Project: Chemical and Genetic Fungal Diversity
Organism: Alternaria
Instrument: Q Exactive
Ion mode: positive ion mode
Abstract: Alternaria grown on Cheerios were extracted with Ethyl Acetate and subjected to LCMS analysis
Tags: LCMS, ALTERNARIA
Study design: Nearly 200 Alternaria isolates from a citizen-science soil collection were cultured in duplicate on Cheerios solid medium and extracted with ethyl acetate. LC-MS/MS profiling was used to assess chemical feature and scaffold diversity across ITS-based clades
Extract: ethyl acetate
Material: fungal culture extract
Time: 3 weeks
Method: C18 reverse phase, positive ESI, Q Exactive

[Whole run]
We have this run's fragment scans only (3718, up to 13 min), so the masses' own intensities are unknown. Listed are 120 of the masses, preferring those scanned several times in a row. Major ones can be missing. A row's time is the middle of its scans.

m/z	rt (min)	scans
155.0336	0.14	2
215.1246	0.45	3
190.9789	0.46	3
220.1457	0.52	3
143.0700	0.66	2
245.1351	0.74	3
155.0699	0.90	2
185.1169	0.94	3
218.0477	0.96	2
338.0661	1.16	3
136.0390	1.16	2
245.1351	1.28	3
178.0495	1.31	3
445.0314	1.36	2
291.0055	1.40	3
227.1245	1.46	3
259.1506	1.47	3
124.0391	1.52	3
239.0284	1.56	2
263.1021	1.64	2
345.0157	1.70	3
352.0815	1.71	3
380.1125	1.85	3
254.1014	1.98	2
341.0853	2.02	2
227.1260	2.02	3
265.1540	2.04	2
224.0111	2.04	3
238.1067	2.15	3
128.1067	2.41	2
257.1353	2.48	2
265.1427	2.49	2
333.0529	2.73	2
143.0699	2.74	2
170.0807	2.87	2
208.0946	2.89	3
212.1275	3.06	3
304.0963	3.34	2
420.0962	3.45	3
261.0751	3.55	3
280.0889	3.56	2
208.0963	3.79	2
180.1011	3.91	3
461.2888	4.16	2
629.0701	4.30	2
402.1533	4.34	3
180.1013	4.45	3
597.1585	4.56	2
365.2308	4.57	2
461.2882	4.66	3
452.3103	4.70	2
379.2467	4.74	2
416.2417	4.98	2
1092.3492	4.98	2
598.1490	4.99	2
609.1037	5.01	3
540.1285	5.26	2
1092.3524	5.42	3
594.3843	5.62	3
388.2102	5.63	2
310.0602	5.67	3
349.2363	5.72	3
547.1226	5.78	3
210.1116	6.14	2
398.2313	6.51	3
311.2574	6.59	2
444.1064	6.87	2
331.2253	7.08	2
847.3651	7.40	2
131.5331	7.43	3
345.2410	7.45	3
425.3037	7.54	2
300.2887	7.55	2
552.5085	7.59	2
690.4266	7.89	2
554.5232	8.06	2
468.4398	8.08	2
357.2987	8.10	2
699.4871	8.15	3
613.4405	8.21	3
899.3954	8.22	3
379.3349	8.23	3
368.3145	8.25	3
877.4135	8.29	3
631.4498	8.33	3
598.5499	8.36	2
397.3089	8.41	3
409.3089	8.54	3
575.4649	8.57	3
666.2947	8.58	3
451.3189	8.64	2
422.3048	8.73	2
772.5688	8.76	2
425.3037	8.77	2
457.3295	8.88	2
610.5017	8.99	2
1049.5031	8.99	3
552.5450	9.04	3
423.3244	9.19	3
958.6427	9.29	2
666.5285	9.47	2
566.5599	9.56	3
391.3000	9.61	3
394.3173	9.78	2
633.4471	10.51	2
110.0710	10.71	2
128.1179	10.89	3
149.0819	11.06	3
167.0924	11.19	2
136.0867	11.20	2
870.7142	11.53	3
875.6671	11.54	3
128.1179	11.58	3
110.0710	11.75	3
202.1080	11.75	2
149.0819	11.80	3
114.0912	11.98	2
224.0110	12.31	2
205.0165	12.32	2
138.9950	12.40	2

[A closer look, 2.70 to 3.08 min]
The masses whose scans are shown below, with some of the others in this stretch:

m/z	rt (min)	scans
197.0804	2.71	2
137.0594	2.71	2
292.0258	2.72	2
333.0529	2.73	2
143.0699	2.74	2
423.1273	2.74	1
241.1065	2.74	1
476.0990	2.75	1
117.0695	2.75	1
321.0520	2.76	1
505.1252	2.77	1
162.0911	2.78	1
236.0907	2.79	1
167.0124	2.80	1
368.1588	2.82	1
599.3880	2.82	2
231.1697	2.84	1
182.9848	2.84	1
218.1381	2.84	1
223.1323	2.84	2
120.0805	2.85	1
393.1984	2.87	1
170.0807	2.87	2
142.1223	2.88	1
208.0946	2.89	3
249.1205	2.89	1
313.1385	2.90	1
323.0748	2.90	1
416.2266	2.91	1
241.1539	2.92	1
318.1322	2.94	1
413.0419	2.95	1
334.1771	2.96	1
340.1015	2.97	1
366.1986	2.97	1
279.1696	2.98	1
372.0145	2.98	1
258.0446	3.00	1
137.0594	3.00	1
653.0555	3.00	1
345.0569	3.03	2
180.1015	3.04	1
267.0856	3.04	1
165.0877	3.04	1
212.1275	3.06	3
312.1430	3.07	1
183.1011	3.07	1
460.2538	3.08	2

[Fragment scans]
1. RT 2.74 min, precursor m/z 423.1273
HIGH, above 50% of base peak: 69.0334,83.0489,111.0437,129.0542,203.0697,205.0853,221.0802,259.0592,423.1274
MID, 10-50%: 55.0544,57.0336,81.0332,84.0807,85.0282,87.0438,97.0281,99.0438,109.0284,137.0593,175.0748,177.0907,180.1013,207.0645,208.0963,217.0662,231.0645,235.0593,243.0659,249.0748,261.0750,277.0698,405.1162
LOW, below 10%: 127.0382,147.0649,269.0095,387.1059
Best formula C20H22O10 as [M+H]+; not identified further.
Fragment ions:
  55.0544: C4H7+
  57.0336: C3H5O+
  69.0334: C4H5O+
  81.0332: C5H5O+
  83.0489: C5H7O+
  85.0282: C4H5O2+
  87.0438: C4H7O2+
  97.0281: C5H5O2+
  99.0438: C5H7O2+
  109.0284: C6H5O2+
  111.0437: C6H7O2+
  127.0382: C6H7O3+
  129.0542: C6H9O3+
  137.0593: C8H9O2+
  147.0649: C6H11O4+
  175.0748: C11H11O2+
  177.0907: C11H13O2+
  203.0697: C12H11O3+
  205.0853: C12H13O3+
  207.0645: C11H11O4+
  221.0802: C12H13O4+
  231.0645: C13H11O4+ (C7H12O6 lost)
  235.0593: C12H11O5+ (C8H12O5 lost)
  249.0748: C13H13O5+ (C7H10O5 lost)
  259.0592: C14H11O5+ (C6H12O5 lost)
  261.0750: C14H13O5+ (C6H10O5 lost)
  277.0698: C14H13O6+ (C6H10O4 lost)
  387.1059: C20H19O8+ (2 H2O lost)
  405.1162: C20H21O9+ (H2O lost)
  423.1274: C20H23O10+ (precursor)

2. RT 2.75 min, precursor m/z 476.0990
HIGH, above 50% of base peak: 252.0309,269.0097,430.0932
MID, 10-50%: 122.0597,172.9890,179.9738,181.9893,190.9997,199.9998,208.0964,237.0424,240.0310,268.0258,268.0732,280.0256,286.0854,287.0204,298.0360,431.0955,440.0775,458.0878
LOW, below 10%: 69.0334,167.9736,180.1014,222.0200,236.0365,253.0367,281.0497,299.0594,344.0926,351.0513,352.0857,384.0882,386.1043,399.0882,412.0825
Neutral losses: H2O to 458.0878, 2 H2O to 440.0775, CH2O2 to 430.0932. By mass alone: 122.0597 C7H8NO+, 69.0334 C4H5O+. Formula: undetermined. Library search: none.

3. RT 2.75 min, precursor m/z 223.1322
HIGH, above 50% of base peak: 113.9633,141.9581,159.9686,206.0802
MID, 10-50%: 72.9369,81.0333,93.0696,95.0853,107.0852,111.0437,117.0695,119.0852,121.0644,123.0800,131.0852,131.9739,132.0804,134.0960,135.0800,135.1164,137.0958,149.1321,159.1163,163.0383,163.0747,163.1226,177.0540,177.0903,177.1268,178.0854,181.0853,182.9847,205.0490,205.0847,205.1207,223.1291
C13H19O3+; most likely C13H18O3 as [M+H]+. No structure assigned.

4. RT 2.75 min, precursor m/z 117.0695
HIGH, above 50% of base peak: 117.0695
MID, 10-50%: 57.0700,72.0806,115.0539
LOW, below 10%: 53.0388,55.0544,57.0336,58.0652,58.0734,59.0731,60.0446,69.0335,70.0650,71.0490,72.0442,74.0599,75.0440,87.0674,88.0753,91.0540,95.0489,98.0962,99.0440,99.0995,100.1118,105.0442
By mass alone: 115.0539 C9H7+, 91.0540 C7H7+, 55.0544 C4H7+, 53.0388 C4H5+. Possible markers: 91.0540 (benzyl or tropylium). Formula: undetermined. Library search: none.

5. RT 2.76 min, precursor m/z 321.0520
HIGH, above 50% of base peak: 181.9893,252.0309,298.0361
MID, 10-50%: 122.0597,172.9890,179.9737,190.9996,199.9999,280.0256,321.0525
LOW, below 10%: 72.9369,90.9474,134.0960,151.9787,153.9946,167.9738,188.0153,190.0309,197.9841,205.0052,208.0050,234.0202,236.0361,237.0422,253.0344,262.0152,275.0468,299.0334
Probably not a sample metabolite as such: iron adduct ion, FeC13H17N2O4+.

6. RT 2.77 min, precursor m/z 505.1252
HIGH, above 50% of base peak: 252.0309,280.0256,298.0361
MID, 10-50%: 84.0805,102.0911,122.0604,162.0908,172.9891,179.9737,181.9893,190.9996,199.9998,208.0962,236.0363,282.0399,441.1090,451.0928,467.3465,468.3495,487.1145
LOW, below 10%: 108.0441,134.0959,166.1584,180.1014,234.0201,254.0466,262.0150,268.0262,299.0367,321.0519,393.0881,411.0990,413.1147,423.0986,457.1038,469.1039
Probably not a sample metabolite as such: iron adduct ion, FeC16H35NO11S+.

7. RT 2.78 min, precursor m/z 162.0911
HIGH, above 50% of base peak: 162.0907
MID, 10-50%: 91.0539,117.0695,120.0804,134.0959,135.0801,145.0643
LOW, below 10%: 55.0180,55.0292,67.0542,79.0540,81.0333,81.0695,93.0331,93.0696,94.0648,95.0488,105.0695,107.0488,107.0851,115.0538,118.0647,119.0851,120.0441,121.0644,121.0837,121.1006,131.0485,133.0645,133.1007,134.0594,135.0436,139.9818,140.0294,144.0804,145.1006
Ion formula C10H12NO+; adduct and structure open.
Fragment ions:
  55.0180: C3H3O+ (C7H9N lost)
  67.0542: C5H7+ (C5H5NO lost)
  79.0540: C6H7+ (C4H5NO lost)
  81.0333: C5H5O+ (C5H7N lost)
  81.0695: C6H9+ (C4H3NO lost)
  91.0539: C7H7+ (C3H5NO lost)
  93.0331: C6H5O+ (C4H7N lost)
  93.0696: C7H9+ (C3H3NO lost)
  94.0648: C6H8N+ (C4H4O lost)
  95.0488: C6H7O+ (C4H5N lost)
  105.0695: C8H9+ (C2H3NO lost)
  107.0488: C7H7O+ (C3H5N lost)
  107.0851: C8H11+ (C2HNO lost)
  115.0538: C9H7+ (CH5NO lost)
  117.0695: C9H9+ (CH3NO lost)
  118.0647: C8H8N+ (C2H4O lost)
  119.0851: C9H11+ (HNCO lost)
  120.0441: C7H6NO+ (C3H6 lost)
  120.0804: C8H10N+ (C2H2O lost)
  121.0644: C8H9O+ (C2H3N lost)
  131.0485: C9H7O+ (CH5N lost)
  133.0645: C9H9O+ (CH3N lost)
  134.0594: C8H8NO+ (C2H4 lost)
  134.0959: C9H12N+ (CO lost)
  135.0801: C9H11O+ (HCN lost)
  144.0804: C10H10N+ (H2O lost)
  145.0643: C10H9O+ (NH3 lost)
  162.0907: C10H12NO+ (precursor)

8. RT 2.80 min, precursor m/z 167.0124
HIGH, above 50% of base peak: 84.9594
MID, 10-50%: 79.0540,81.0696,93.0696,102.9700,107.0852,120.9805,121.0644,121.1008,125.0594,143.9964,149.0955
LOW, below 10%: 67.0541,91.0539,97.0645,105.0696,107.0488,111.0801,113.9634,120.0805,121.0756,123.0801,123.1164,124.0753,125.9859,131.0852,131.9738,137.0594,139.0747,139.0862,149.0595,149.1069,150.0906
Probably not a sample metabolite as such: calcium adduct ion, CaC5H7N2O2+. A better scan would help confirm this.

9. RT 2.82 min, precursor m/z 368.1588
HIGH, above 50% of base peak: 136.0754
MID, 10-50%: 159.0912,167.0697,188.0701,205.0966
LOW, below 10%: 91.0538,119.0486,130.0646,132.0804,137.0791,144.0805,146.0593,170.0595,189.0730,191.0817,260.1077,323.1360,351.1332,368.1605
[M+H]+ of C20H21N3O4; probably YW dipeptide, NC(Cc1ccc(O)cc1)C(=O)NC(Cc1c[nH]c2ccccc12)C(=O)O or a near isomer.
Fragment ions:
  91.0538: C7H7+
  119.0486: C8H7O+
  130.0646: C9H8N+
  132.0804: C9H10N+
  136.0754: C8H10NO+
  144.0805: C10H10N+
  159.0912: C10H11N2+
  167.0697: C9H11O3+
  170.0595: C11H8NO+ (C9H14N2O3 lost)
  188.0701: C11H10NO2+ (C9H12N2O2 lost)
  205.0966: C11H13N2O2+ (C9H9NO2 lost)
  351.1332: C20H19N2O4+ (NH3 lost)
  368.1605: C20H22N3O4+ (precursor)

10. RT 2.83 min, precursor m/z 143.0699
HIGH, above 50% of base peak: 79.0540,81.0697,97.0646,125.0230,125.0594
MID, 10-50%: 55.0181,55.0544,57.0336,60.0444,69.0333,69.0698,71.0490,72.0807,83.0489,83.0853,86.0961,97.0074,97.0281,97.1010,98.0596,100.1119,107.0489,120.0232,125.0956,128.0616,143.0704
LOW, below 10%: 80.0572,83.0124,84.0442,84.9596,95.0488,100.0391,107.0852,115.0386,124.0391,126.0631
Neutral losses: H2O to 125.0594, CH2O2 to 97.0646, CH2O2 + H2O to 79.0540, C2H2O3 to 69.0698. By mass alone: 125.0594 C7H9O2+, 115.0386 C5H7O3+, 100.0391 C4H6NO2+, 98.0596 C5H8NO+, 97.0646 C6H9O+, 97.0281 C5H5O2+, 95.0488 C6H7O+, 84.0442 C4H6NO+, 83.0853 C6H11+, 83.0489 C5H7O+, 83.0124 C4H3O2+, 81.0697 C6H9+, 79.0540 C6H7+, 71.0490 C4H7O+, 69.0698 C5H9+, 69.0333 C4H5O+, 57.0336 C3H5O+, 55.0544 C4H7+, 55.0181 C3H3O+. Formula: undetermined. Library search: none.

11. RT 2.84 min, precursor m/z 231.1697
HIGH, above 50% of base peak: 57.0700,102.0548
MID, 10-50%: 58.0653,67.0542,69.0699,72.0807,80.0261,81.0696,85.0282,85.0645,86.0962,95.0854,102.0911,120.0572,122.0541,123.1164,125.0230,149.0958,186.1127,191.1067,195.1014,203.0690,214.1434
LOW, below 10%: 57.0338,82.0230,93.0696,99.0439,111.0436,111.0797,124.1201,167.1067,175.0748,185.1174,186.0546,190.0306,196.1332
C11H23N2O3+; most likely C11H19NO3 as [M+NH4]+. No structure assigned.
Fragment ions:
  57.0338: C3H5O+ (C8H18N2O2 lost)
  57.0700: C4H9+ (C7H14N2O3 lost)
  58.0653: C3H8N+ (C8H15NO3 lost)
  67.0542: C5H7+ (C6H16N2O3 lost)
  69.0699: C5H9+ (C6H14N2O3 lost)
  72.0807: C4H10N+ (C7H13NO3 lost)
  80.0261: C5H4O+•
  81.0696: C6H9+ (C5H14N2O3 lost)
  85.0282: C4H5O2+ (C7H18N2O lost)
  85.0645: C5H9O+ (C6H14N2O2 lost)
  86.0962: C5H12N+ (C6H11NO3 lost)
  93.0696: C7H9+
  95.0854: C7H11+ (C4H12N2O3 lost)
  99.0439: C5H7O2+ (C6H16N2O lost)
  102.0548: C4H8NO2+ (C7H15NO lost)
  102.0911: C5H12NO+ (C6H11NO2 lost)
  111.0436: C6H7O2+
  111.0797: C7H11O+ (C4H12N2O2 lost)
  120.0572: C8H8O+•
  123.1164: C9H15+ (C2H8N2O3 lost)
  125.0230: C6H5O3+
  149.0958: C10H13O+
  167.1067: C10H15O2+
  185.1174: C10H17O3+ (CH6N2 lost)
  186.1127: C9H16NO3+ (C2H7N lost)
  196.1332: C11H18NO2+ (H2O + NH3 lost)
  214.1434: C11H20NO3+ (NH3 lost)

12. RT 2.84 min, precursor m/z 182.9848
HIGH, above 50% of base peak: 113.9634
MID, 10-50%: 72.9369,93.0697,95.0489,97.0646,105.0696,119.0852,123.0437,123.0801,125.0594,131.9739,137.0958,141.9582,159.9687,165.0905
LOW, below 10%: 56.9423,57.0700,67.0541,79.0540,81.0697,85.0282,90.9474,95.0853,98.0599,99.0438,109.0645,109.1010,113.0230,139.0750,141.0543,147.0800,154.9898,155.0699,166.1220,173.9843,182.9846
Probably not a sample metabolite as such: iron adduct ion, FeC5H7N2O2+. A better scan would help confirm this.

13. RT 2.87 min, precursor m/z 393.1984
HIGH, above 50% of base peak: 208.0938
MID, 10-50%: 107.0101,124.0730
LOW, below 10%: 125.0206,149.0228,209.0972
Best ion formula, uncertain: C18H30N2NaO6+.
Fragment ions:
  107.0101: C4H4NaO2+
  124.0730: C5H11NNaO+
  125.0206: C4H6NaO3+
  208.0938: C9H15NNaO3+ (C9H15NO3 lost)

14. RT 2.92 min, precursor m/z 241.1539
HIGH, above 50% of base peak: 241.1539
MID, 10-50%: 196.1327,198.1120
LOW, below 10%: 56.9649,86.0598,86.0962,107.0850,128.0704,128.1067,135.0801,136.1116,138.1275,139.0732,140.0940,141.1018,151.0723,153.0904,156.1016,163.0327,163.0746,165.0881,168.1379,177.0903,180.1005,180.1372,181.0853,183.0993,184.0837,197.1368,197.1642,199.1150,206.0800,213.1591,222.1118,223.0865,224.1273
Best ion formula, uncertain: C12H21N2O3+.
Fragment ions:
  86.0598: C4H8NO+ (C8H13NO2 lost)
  128.1067: C7H14NO+ (C5H7NO2 lost)
  138.1275: C9H16N+ (C3H5NO3 lost)
  141.1018: C7H13N2O+ (C5H8O2 lost)
  153.0904: C9H13O2+ (C3H8N2O lost)
  156.1016: C8H14NO2+ (C4H7NO lost)
  163.0746: C10H11O2+
  180.1005: C10H14NO2+ (C2H7NO lost)
  181.0853: C10H13O3+ (C2H8N2 lost)
  184.0837: C8H12N2O3+•
  196.1327: C11H18NO2+ (CH3NO lost)
  197.1642: C11H21N2O+ (CO2 lost)
  198.1120: C10H16NO3+ (C2H5N lost)
  213.1591: C11H21N2O2+ (CO lost)
  224.1273: C12H18NO3+ (NH3 lost)
  241.1539: C12H21N2O3+ (precursor)
Candidates for C12H20N2O3 [M+H]+, with the chance of each:
  0.10 CC(C)CC1C(=O)N2CC(O)CC2C(=O)N1C
  0.04 CC(C)CCC1NC(=O)C2CC(O)CN2C1=O
  0.86 not listed

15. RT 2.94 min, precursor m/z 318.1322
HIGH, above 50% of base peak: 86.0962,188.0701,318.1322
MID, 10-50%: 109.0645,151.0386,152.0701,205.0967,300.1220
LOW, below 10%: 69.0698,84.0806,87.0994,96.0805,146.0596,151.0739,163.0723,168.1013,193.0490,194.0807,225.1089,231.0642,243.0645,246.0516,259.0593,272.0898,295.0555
Best ion formula, uncertain: C17H20NO5+.
Fragment ions:
  69.0698: C5H9+
  84.0806: C5H10N+
  86.0962: C5H12N+
  109.0645: C7H9O+
  151.0386: C8H7O3+ (C9H13NO2 lost)
  152.0701: C8H10NO2+ (C9H10O3 lost)
  168.1013: C9H14NO2+ (C8H6O3 lost)
  188.0701: C11H10NO2+ (C6H10O3 lost)
  193.0490: C10H9O4+ (C7H11NO lost)
  243.0645: C14H11O4+ (C3H9NO lost)
  259.0593: C14H11O5+ (C3H9N lost)
  300.1220: C17H18NO4+ (H2O lost)
  318.1322: C17H20NO5+ (precursor)

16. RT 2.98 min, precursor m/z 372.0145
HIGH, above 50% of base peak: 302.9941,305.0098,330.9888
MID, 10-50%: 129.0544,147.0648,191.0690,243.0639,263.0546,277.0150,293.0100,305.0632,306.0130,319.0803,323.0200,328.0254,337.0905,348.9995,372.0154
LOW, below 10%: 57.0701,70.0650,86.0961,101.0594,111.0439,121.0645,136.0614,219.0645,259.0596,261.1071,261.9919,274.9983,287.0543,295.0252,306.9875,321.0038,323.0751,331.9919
Neutral losses: CO2 to 328.0254. By mass alone: 147.0648 C6H11O4+, 136.0614 C5H6N5+, 129.0544 C6H9O3+, 121.0645 C8H9O+, 111.0439 C6H7O2+, 101.0594 C5H9O2+, 86.0961 C5H12N+, 70.0650 C4H8N+, 57.0701 C4H9+. Formula: undetermined. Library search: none.

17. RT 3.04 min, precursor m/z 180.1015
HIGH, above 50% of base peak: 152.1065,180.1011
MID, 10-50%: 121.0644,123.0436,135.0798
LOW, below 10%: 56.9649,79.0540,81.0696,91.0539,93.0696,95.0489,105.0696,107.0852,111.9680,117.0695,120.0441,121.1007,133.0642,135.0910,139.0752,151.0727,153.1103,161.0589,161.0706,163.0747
C10H14NO2+; most likely C10H13NO2 as [M+H]+. No structure assigned.
Fragment ions:
  93.0696: C7H9+ (C3H5NO2 lost)
  95.0489: C6H7O+ (C4H7NO lost)
  107.0852: C8H11+ (C2H3NO2 lost)
  120.0441: C7H6NO+ (C3H8O lost)
  121.0644: C8H9O+ (C2H5NO lost)
  123.0436: C7H7O2+ (C3H7N lost)
  135.0798: C9H11O+ (CH3NO lost)
  139.0752: C8H11O2+ (C2H3N lost)
  152.1065: C9H14NO+ (CO lost)
  163.0747: C10H11O2+ (NH3 lost)
  180.1011: C10H14NO2+ (precursor)
Candidates for C10H13NO2 [M+H]+, with the chance of each:
  0.24 fusaric acid, CCCCc1ccc(C(=O)O)nc1
  0.76 not listed

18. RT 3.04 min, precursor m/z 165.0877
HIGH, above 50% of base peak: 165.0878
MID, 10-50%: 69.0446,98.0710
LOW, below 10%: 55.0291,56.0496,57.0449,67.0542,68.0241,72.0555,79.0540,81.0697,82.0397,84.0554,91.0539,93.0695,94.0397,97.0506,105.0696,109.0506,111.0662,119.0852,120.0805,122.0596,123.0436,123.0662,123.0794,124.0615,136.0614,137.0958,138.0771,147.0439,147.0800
Ion formula C6H9N6+; adduct and structure open. Possibly formed in the source.
Fragment ions:
  55.0291: C2H3N2+ (C4H6N4 lost)
  56.0496: C3H6N+ (C3H3N5 lost)
  57.0449: C2H5N2+ (C4H4N4 lost)
  69.0446: C3H5N2+ (C3H4N4 lost)
  82.0397: C3H4N3+ (C3H5N3 lost)
  84.0554: C3H6N3+ (C3H3N3 lost)
  94.0397: C4H4N3+ (C2H5N3 lost)
  98.0710: C4H8N3+ (C2HN3 lost)
  109.0506: C4H5N4+ (C2H4N2 lost)
  111.0662: C4H7N4+ (C2H2N2 lost)
  123.0662: C5H7N4+ (CH2N2 lost)
  136.0614: C5H6N5+ (CH3N lost)
  138.0771: C5H8N5+ (HCN lost)
  165.0878: C6H9N6+ (precursor)

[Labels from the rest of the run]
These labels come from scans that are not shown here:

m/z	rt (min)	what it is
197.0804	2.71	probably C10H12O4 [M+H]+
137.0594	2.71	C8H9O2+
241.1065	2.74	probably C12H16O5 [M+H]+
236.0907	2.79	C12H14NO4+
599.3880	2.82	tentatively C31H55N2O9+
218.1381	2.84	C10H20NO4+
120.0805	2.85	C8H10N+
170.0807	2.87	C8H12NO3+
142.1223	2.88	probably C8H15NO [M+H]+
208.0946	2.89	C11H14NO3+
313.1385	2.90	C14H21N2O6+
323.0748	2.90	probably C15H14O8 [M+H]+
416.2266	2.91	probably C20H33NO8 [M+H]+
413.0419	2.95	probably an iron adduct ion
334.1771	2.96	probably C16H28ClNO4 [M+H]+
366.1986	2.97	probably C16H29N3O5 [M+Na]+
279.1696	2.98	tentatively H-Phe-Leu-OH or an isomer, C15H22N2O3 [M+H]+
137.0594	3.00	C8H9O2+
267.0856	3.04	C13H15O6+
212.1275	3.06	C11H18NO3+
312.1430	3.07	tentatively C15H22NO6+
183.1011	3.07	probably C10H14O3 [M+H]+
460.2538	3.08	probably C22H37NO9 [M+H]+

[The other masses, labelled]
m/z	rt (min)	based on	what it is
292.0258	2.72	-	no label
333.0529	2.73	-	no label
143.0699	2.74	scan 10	no label
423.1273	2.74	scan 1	probably C20H22O10 [M+H]+
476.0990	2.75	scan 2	no label
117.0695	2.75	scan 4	no label
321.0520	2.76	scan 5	probably an iron adduct ion
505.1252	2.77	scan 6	probably an iron adduct ion
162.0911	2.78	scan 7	C10H12NO+
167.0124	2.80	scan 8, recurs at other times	probably a calcium adduct ion (perhaps background, or a peak's tail)
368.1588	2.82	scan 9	likely YW dipeptide or an isomer, C20H21N3O4 [M+H]+
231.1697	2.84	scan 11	probably C11H19NO3 [M+NH4]+
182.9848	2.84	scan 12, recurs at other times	probably an iron adduct ion (perhaps background, or a peak's tail)
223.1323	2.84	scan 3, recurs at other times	probably C13H18O3 [M+H]+ (perhaps background, or a peak's tail)
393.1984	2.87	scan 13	tentatively C18H30N2NaO6+
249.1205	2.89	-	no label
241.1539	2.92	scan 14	tentatively C12H21N2O3+
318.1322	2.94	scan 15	tentatively C17H20NO5+
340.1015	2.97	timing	probably [M+NH4]+ of the molecule that gives 323.0748 (C15H14O8)
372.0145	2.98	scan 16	no label
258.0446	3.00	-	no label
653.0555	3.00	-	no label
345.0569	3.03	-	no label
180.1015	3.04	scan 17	probably C10H13NO2 [M+H]+
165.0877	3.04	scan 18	C6H9N6+

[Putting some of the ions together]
- At 2.90 min, 2 masses probably come from one molecule, C15H14O8: 323.0748 [M+H]+ and 340.1015 [M+NH4]+.